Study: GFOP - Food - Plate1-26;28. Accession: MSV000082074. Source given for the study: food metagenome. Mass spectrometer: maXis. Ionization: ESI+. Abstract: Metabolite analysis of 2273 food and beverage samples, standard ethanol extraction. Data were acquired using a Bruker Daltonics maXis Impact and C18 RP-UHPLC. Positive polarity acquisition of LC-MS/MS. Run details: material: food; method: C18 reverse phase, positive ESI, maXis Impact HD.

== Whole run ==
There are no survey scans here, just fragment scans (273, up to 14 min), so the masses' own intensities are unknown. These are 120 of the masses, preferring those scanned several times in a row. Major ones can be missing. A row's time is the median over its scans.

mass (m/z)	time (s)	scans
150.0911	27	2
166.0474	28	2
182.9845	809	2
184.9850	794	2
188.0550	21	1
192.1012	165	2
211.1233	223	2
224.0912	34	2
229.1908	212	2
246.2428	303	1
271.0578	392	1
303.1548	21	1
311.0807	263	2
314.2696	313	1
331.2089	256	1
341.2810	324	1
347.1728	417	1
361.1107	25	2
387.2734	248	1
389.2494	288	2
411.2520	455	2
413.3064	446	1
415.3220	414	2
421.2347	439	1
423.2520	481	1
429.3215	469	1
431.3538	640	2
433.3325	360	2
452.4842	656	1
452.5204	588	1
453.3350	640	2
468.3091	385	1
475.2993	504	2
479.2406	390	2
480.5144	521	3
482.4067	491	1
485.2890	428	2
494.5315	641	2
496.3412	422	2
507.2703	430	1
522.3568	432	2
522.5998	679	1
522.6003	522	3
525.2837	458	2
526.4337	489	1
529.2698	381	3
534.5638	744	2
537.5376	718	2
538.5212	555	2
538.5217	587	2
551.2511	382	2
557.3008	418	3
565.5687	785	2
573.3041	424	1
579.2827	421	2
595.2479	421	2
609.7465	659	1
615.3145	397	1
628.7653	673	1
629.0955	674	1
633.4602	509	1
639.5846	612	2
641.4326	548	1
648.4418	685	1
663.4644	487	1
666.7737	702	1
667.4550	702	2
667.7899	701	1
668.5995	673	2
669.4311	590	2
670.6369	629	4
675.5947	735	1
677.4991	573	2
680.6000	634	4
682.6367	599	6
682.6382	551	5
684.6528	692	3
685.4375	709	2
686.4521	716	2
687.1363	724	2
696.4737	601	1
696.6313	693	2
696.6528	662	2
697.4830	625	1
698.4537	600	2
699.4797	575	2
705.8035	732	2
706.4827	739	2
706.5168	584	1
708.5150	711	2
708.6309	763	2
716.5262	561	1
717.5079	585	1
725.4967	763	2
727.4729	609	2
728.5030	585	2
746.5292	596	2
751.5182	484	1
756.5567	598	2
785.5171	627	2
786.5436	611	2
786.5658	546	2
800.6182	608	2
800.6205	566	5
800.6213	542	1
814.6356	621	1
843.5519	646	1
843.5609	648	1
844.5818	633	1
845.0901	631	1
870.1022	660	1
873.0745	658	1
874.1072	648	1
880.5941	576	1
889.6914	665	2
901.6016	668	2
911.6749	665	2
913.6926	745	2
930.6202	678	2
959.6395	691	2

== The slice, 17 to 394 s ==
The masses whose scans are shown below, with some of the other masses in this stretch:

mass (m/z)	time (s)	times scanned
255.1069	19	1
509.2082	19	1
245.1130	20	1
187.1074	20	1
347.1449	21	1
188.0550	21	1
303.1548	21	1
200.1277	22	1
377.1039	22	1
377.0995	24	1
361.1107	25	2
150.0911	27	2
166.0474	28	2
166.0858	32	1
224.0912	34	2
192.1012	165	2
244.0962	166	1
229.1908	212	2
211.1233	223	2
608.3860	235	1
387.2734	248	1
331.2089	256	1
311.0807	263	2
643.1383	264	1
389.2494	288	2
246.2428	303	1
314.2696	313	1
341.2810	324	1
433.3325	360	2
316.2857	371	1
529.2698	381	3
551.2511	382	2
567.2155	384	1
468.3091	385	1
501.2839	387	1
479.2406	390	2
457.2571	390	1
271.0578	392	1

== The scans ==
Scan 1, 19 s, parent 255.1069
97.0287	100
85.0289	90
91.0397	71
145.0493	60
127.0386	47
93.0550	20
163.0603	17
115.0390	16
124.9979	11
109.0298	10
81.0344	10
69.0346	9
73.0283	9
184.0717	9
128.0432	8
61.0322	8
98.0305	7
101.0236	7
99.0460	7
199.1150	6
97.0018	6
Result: Tentatively OCC(O)COC1OC(CO)C(O)C(O)C1O or a related isomer (C9H18O8, [M+H]+).
Annotated peaks: m/z 163.0603 C6H11O5+ loss of C3H8O3 | m/z 145.0493 C6H9O4+ | m/z 127.0386 C6H7O3+ | m/z 115.0390 C5H7O3+ | m/z 101.0236 C4H5O3+ | m/z 97.0287 C5H5O2+ | m/z 93.0550 C3H9O3+ loss of C6H10O5 | m/z 91.0397 C3H7O3+ loss of C6H12O5 | m/z 85.0289 C4H5O2+ | m/z 81.0344 C5H5O+ | m/z 73.0283 C3H5O2+ loss of C6H14O6 | m/z 69.0346 C4H5O+

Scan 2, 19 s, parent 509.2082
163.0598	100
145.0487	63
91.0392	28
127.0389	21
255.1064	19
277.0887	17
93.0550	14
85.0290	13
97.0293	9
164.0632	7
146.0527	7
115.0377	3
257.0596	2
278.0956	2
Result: Ion C18H37O16+, likely [2M+H]+ of C9H18O8; structure open. This ion alone may not settle the call.
Annotated peaks: m/z 255.1064 C9H19O8+ | m/z 163.0598 C6H11O5+ | m/z 145.0487 C6H9O4+ | m/z 127.0389 C6H7O3+ | m/z 97.0293 C5H5O2+ | m/z 93.0550 C3H9O3+ | m/z 91.0392 C3H7O3+ | m/z 85.0290 C4H5O2+

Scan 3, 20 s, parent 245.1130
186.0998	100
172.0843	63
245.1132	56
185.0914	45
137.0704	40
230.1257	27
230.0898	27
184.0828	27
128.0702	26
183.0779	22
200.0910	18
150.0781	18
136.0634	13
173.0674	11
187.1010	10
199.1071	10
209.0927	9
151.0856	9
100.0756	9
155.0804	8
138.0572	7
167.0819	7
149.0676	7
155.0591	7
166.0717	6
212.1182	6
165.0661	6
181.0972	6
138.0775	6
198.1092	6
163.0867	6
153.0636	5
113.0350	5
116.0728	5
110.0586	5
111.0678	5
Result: [M+H]+ of C10H16N2O5, probably Palythine, COC1=C(NCC(=O)O)CC(O)(CO)CC1=N. Likely class: Carboxylic acids and derivatives.
Structure candidates for C10H16N2O5 [M+H]+, most likely first: Palythine, COC1=C(NCC(=O)O)CC(O)(CO)CC1=N, p=78% | none of these, p=22%
Annotated peaks: m/z 245.1132 precursor | m/z 230.0898 C9H14N2O5+• | m/z 209.0927 C10H13N2O3+ loss of 2 H2O | m/z 200.0910 C9H14NO4+ loss of CH3NO | m/z 199.1071 C9H15N2O3+ loss of CH2O2 | m/z 185.0914 C8H13N2O3+ (piece *NC1=C(OC)C(=N)CC(O)(CO)C1) | m/z 181.0972 C9H13N2O2+ loss of CH2O2 + H2O | m/z 167.0819 C8H11N2O2+ loss of C2H6O3 | m/z 166.0717 C5H12NO5+ loss of C5H5N | m/z 165.0661 C8H9N2O2+ | m/z 163.0867 C9H11N2O+ | m/z 151.0856 C8H11N2O+ loss of C2H6O4 | m/z 150.0781 C8H10N2O+• | m/z 137.0704 C7H9N2O+ loss of C3H8O4 | m/z 136.0634 C7H8N2O+• | m/z 128.0702 C6H10NO2+ loss of C4H7NO3 | m/z 113.0350 C4H5N2O2+ loss of C6H12O3 | m/z 100.0756 C5H10NO+ loss of C5H7NO4

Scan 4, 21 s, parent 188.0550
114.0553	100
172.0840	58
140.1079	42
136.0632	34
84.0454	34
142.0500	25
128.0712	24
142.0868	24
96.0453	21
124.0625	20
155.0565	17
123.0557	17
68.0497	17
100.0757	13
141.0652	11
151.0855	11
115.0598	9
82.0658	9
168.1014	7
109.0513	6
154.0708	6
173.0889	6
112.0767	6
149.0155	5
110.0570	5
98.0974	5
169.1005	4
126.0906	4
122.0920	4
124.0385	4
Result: Ion C7H10NO5+, likely [M+H]+ of C7H9NO5; structure open.

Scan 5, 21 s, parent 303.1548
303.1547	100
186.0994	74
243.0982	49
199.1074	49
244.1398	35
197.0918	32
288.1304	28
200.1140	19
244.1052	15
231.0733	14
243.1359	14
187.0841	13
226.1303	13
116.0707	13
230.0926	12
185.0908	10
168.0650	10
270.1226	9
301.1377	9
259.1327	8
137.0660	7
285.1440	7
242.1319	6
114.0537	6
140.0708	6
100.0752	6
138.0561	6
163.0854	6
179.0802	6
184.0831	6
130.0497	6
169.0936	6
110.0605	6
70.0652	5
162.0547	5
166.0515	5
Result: Tentatively COC1=C(NCC(C)O)CC(O)(CO)CC1=NCC(=O)O or a related isomer (C13H22N2O6, [M+H]+). Likely class: Carboxylic acids and derivatives.
Annotated peaks: m/z 303.1547 precursor | m/z 288.1304 C12H20N2O6+• | m/z 285.1440 C13H21N2O5+ loss of H2O | m/z 270.1226 C12H18N2O5+• | m/z 244.1052 C10H16N2O5+• | m/z 243.0982 C10H15N2O5+ loss of C3H8O | m/z 231.0733 C9H13NO6+• | m/z 226.1303 C11H18N2O3+• | m/z 199.1074 C9H15N2O3+ loss of C4H8O3 | m/z 197.0918 C9H13N2O3+ loss of C4H10O3 | m/z 185.0908 C8H13N2O3+ loss of C5H10O3 | m/z 168.0650 C8H10NO3+ loss of C5H13NO3 | m/z 163.0854 C9H11N2O+ | m/z 162.0547 C9H8NO2+ | m/z 140.0708 C7H10NO2+ loss of C6H13NO4 | m/z 130.0497 C5H8NO3+ loss of C8H15NO3 | m/z 116.0707 C5H10NO2+ loss of C8H13NO4 | m/z 110.0605 C6H8NO+ loss of C7H15NO5 | m/z 100.0752 C5H10NO+ | m/z 70.0652 C4H8N+

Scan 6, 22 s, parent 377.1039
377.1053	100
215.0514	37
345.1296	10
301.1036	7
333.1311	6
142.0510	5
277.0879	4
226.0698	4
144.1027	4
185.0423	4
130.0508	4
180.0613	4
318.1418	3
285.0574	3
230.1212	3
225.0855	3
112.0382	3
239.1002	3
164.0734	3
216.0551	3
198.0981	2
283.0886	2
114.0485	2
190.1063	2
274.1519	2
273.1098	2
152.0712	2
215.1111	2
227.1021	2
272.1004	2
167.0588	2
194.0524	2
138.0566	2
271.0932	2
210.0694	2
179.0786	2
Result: Precursor loses C6H10O5 to 215.0514. Fragments with one fitting formula: 144.1027 C7H14NO2+, 130.0508 C5H8NO3+. No confident formula. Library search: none.

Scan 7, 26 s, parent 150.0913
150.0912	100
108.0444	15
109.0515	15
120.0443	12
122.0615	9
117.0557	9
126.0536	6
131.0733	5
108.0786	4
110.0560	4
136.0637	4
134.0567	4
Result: Composition C9H12NO+; not identified further. This scan alone may not settle the call.
Annotated peaks: m/z 150.0912 precursor | m/z 131.0733 C9H9N+• | m/z 120.0443 C7H6NO+ loss of C2H6 | m/z 109.0515 C6H7NO+• | m/z 108.0444 C6H6NO+ loss of C3H6

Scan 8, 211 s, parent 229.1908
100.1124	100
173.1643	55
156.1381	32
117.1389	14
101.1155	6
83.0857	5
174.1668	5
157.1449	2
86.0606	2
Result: [M+H]+ of C12H24N2O2, probably N-[6-(propanoylamino)hexyl]propanamide, CCC(=O)NCCCCCCNC(=O)CC.
Structure candidates for C12H24N2O2 [M+H]+, most likely first: N-[6-(propanoylamino)hexyl]propanamide, CCC(=O)NCCCCCCNC(=O)CC, p=74% | none of these, p=26%
Annotated peaks: m/z 173.1643 C9H21N2O+ (piece *NCCCCCCNC(=O)CC) | m/z 156.1381 C9H18NO+ (piece *CCCCCCNC(=O)CC) | m/z 117.1389 C6H17N2+ loss of C6H8O2 | m/z 100.1124 C6H14N+ loss of C6H11NO2 | m/z 83.0857 C6H11+ loss of C6H14N2O2

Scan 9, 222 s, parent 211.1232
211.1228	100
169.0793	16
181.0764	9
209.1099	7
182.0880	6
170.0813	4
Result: Ion C14H15N2+, likely [M+H]+ of C14H14N2; structure open.

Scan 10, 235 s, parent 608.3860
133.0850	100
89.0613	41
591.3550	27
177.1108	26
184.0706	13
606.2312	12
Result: [M+NH4]+ of C26H54O14, probably HO-PEG13-OH, OCCOCCOCCOCCOCCOCCOCCOCCOCCOCCOCCOCCOCCO. This scan alone may not settle the call.
Structure candidates for C26H54O14 [M+NH4]+, most likely first: HO-PEG13-OH, OCCOCCOCCOCCOCCOCCOCCOCCOCCOCCOCCOCCOCCO, p=80% | none of these, p=20%
Annotated peaks: m/z 591.3550 C26H55O14+ loss of NH3 | m/z 133.0850 C6H13O3+ (piece *CCOCCOCCO)

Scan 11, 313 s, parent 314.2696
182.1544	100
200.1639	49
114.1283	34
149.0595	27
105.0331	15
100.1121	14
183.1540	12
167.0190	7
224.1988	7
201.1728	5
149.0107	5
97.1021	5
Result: Composition C18H36NO3+; not identified further.
Annotated peaks: m/z 200.1639 C11H22NO2+ loss of C7H14O | m/z 182.1544 C11H20NO+ loss of C7H16O2 | m/z 114.1283 C7H16N+ | m/z 105.0331 C7H5O+ | m/z 100.1121 C6H14N+ | m/z 97.1021 C7H13+

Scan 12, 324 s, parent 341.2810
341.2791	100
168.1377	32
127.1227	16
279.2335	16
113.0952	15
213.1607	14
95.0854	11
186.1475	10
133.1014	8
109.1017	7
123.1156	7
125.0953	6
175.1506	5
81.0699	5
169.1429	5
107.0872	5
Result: Ranked ion formulas (unconfirmed): C19H37N2O3+, score 0.67. The first would be C19H36N2O3 as [M+H]+. If C19H37N2O3+: fragments: 279.2335 C18H31O2+, 213.1607 C11H21N2O2+, 168.1377 C10H18NO+, 133.1014 C10H13+, 127.1227 C7H15N2+, 125.0953 C8H13O+, 113.0952 C7H13O+, 109.1017 C8H13+, 95.0854 C7H11+, 81.0699 C6H9+. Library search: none.

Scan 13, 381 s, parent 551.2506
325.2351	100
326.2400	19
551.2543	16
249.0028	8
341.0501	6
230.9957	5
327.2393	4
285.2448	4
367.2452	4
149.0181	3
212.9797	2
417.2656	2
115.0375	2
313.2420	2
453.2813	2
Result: Likely the lipid SQMG 14:0 (C23H44O11S, [M+Na]+). This scan alone may not settle the call.
Annotated peaks: m/z 551.2543 precursor | m/z 341.0501 C9H18NaO10S+ | m/z 230.9957 C8H7O6S+

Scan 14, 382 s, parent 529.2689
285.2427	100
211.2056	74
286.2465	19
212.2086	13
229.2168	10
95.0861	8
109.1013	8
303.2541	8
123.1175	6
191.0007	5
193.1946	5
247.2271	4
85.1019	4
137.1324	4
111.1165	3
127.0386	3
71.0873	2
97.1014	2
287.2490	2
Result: Appears at about the same time as scan 13, and together they fit one molecule, C23H44O11S, as [M+Na]+ there and [M+H]+ here. Likely the lipid SQMG 14:0 (C23H44O11S, [M+H]+).
Annotated peaks: m/z 303.2541 C17H35O4+ | m/z 285.2427 C17H33O3+ | m/z 247.2271 C14H31O3+ | m/z 229.2168 C14H29O2+ | m/z 211.2056 C14H27O+ | m/z 193.1946 C14H25+ | m/z 191.0007 C6H7O5S+ | m/z 123.1175 C9H15+ | m/z 109.1013 C8H13+ | m/z 95.0861 C7H11+ | m/z 85.1019 C6H13+

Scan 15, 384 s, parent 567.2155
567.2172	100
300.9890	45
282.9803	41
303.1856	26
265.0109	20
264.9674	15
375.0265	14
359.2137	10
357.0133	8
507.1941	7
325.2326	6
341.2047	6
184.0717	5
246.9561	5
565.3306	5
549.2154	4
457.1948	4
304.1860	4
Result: Precursor loses C2H4O2 to 507.1941. Ranked ion formulas (unconfirmed): C21H35N4O14+, score 0.13. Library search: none.

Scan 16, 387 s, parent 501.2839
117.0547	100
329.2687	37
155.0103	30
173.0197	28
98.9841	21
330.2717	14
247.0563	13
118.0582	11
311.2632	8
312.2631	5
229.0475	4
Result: A weak lead: LPG 16:0;O, C22H45O10P, [M+H]+.
Annotated peaks: m/z 329.2687 C19H37O4+ loss of C3H9O6P | m/z 247.0563 C6H16O8P+ | m/z 229.0475 C6H14O7P+ | m/z 155.0103 C3H8O5P+ | m/z 117.0547 C5H9O3+ | m/z 98.9841 H4O4P+

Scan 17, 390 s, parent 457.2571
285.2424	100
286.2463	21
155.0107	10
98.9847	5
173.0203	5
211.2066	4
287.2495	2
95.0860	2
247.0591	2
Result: A weak lead: LPG 14:0, C20H41O9P, [M+H]+.
Annotated peaks: m/z 285.2424 C17H33O3+ loss of C3H9O6P | m/z 173.0203 C3H10O6P+ | m/z 155.0107 C3H8O5P+ | m/z 98.9847 H4O4P+

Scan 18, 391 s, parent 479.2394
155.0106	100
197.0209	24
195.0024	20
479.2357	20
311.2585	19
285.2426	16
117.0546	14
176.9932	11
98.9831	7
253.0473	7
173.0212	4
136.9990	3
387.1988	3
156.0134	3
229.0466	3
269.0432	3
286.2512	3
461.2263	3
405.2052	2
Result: Comes out with scan 17, and the two masses fit one molecule, C20H41O9P, as [M+H]+ there and [M+Na]+ here. Likely the lipid LPG 14:0 (C20H41O9P, [M+Na]+). This scan alone may not settle the call.
Annotated peaks: m/z 479.2357 precursor | m/z 311.2585 C19H35O3+ | m/z 285.2426 C17H33O3+ loss of C3H8NaO6P | m/z 195.0024 C3H9NaO6P+ | m/z 176.9932 C3H7NaO5P+ | m/z 117.0546 C5H9O3+

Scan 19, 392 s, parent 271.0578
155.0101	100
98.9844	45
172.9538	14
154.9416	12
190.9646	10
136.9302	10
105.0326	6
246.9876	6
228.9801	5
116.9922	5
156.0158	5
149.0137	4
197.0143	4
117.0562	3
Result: Tentative composition C8H16O8P+.
Annotated peaks: m/z 155.0101 C3H8O5P+ loss of C5H8O3 | m/z 105.0326 C7H5O+ | m/z 98.9844 H4O4P+ loss of C8H12O4

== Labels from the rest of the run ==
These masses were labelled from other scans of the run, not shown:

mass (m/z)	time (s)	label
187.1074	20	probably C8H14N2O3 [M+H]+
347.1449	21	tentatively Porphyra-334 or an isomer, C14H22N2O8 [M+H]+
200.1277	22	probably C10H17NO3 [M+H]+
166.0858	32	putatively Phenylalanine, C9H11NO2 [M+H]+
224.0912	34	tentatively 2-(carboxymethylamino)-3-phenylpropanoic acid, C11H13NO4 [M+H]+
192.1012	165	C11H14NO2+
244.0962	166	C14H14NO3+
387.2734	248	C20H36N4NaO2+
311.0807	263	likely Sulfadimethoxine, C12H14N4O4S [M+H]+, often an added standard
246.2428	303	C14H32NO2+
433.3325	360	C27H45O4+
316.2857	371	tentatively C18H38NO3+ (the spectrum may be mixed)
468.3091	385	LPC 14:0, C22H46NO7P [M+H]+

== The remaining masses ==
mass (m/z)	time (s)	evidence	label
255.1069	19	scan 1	tentatively OCC(O)COC1OC(CO)C(O)C(O)C1O or an isomer, C9H18O8 [M+H]+
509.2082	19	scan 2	probably C9H18O8 [2M+H]+
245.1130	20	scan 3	likely Palythine, C10H16N2O5 [M+H]+
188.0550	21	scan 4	probably C7H9NO5 [M+H]+
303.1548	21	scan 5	tentatively COC1=C(NCC(C)O)CC(O)(CO)CC1=NCC(=O)O or an isomer, C13H22N2O6 [M+H]+
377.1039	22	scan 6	unknown
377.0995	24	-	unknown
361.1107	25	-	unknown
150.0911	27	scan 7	probably C9H12NO+
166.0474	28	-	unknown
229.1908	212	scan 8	likely N-[6-(propanoylamino)hexyl]propanamide, C12H24N2O2 [M+H]+
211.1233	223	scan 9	probably C14H14N2 [M+H]+
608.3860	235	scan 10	likely HO-PEG13-OH, C26H54O14 [M+NH4]+, usually a lab contaminant
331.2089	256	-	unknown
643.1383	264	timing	probably [2M+Na]+ of the molecule that gives 311.0807 (likely Sulfadimethoxine), often an added standard
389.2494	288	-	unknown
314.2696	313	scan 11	C18H36NO3+
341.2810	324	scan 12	unknown
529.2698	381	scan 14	likely SQMG 14:0, C23H44O11S [M+H]+
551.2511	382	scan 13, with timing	probably [M+Na]+ of the molecule that gives 529.2698 (likely SQMG 14:0)
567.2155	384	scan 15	unknown
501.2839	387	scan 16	tentatively LPG 16:0;O, C22H45O10P [M+H]+
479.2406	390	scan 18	likely LPG 14:0, C20H41O9P [M+Na]+
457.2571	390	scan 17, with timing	probably [M+H]+ of the molecule that gives 479.2406 (likely LPG 14:0)
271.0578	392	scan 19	tentatively C8H16O8P+

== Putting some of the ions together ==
- At 263 s, 2 masses probably come from one molecule, likely Sulfadimethoxine (C12H14N4O4S), often an added standard: 311.0807 [M+H]+ and 643.1383 [2M+Na]+.
- At 381 s, 2 masses probably come from one molecule, likely SQMG 14:0 (C23H44O11S): 529.2698 [M+H]+ and 551.2511 [M+Na]+.
- At 390 s, 2 masses probably come from one molecule, likely LPG 14:0 (C20H41O9P): 479.2406 [M+Na]+ and 457.2571 [M+H]+.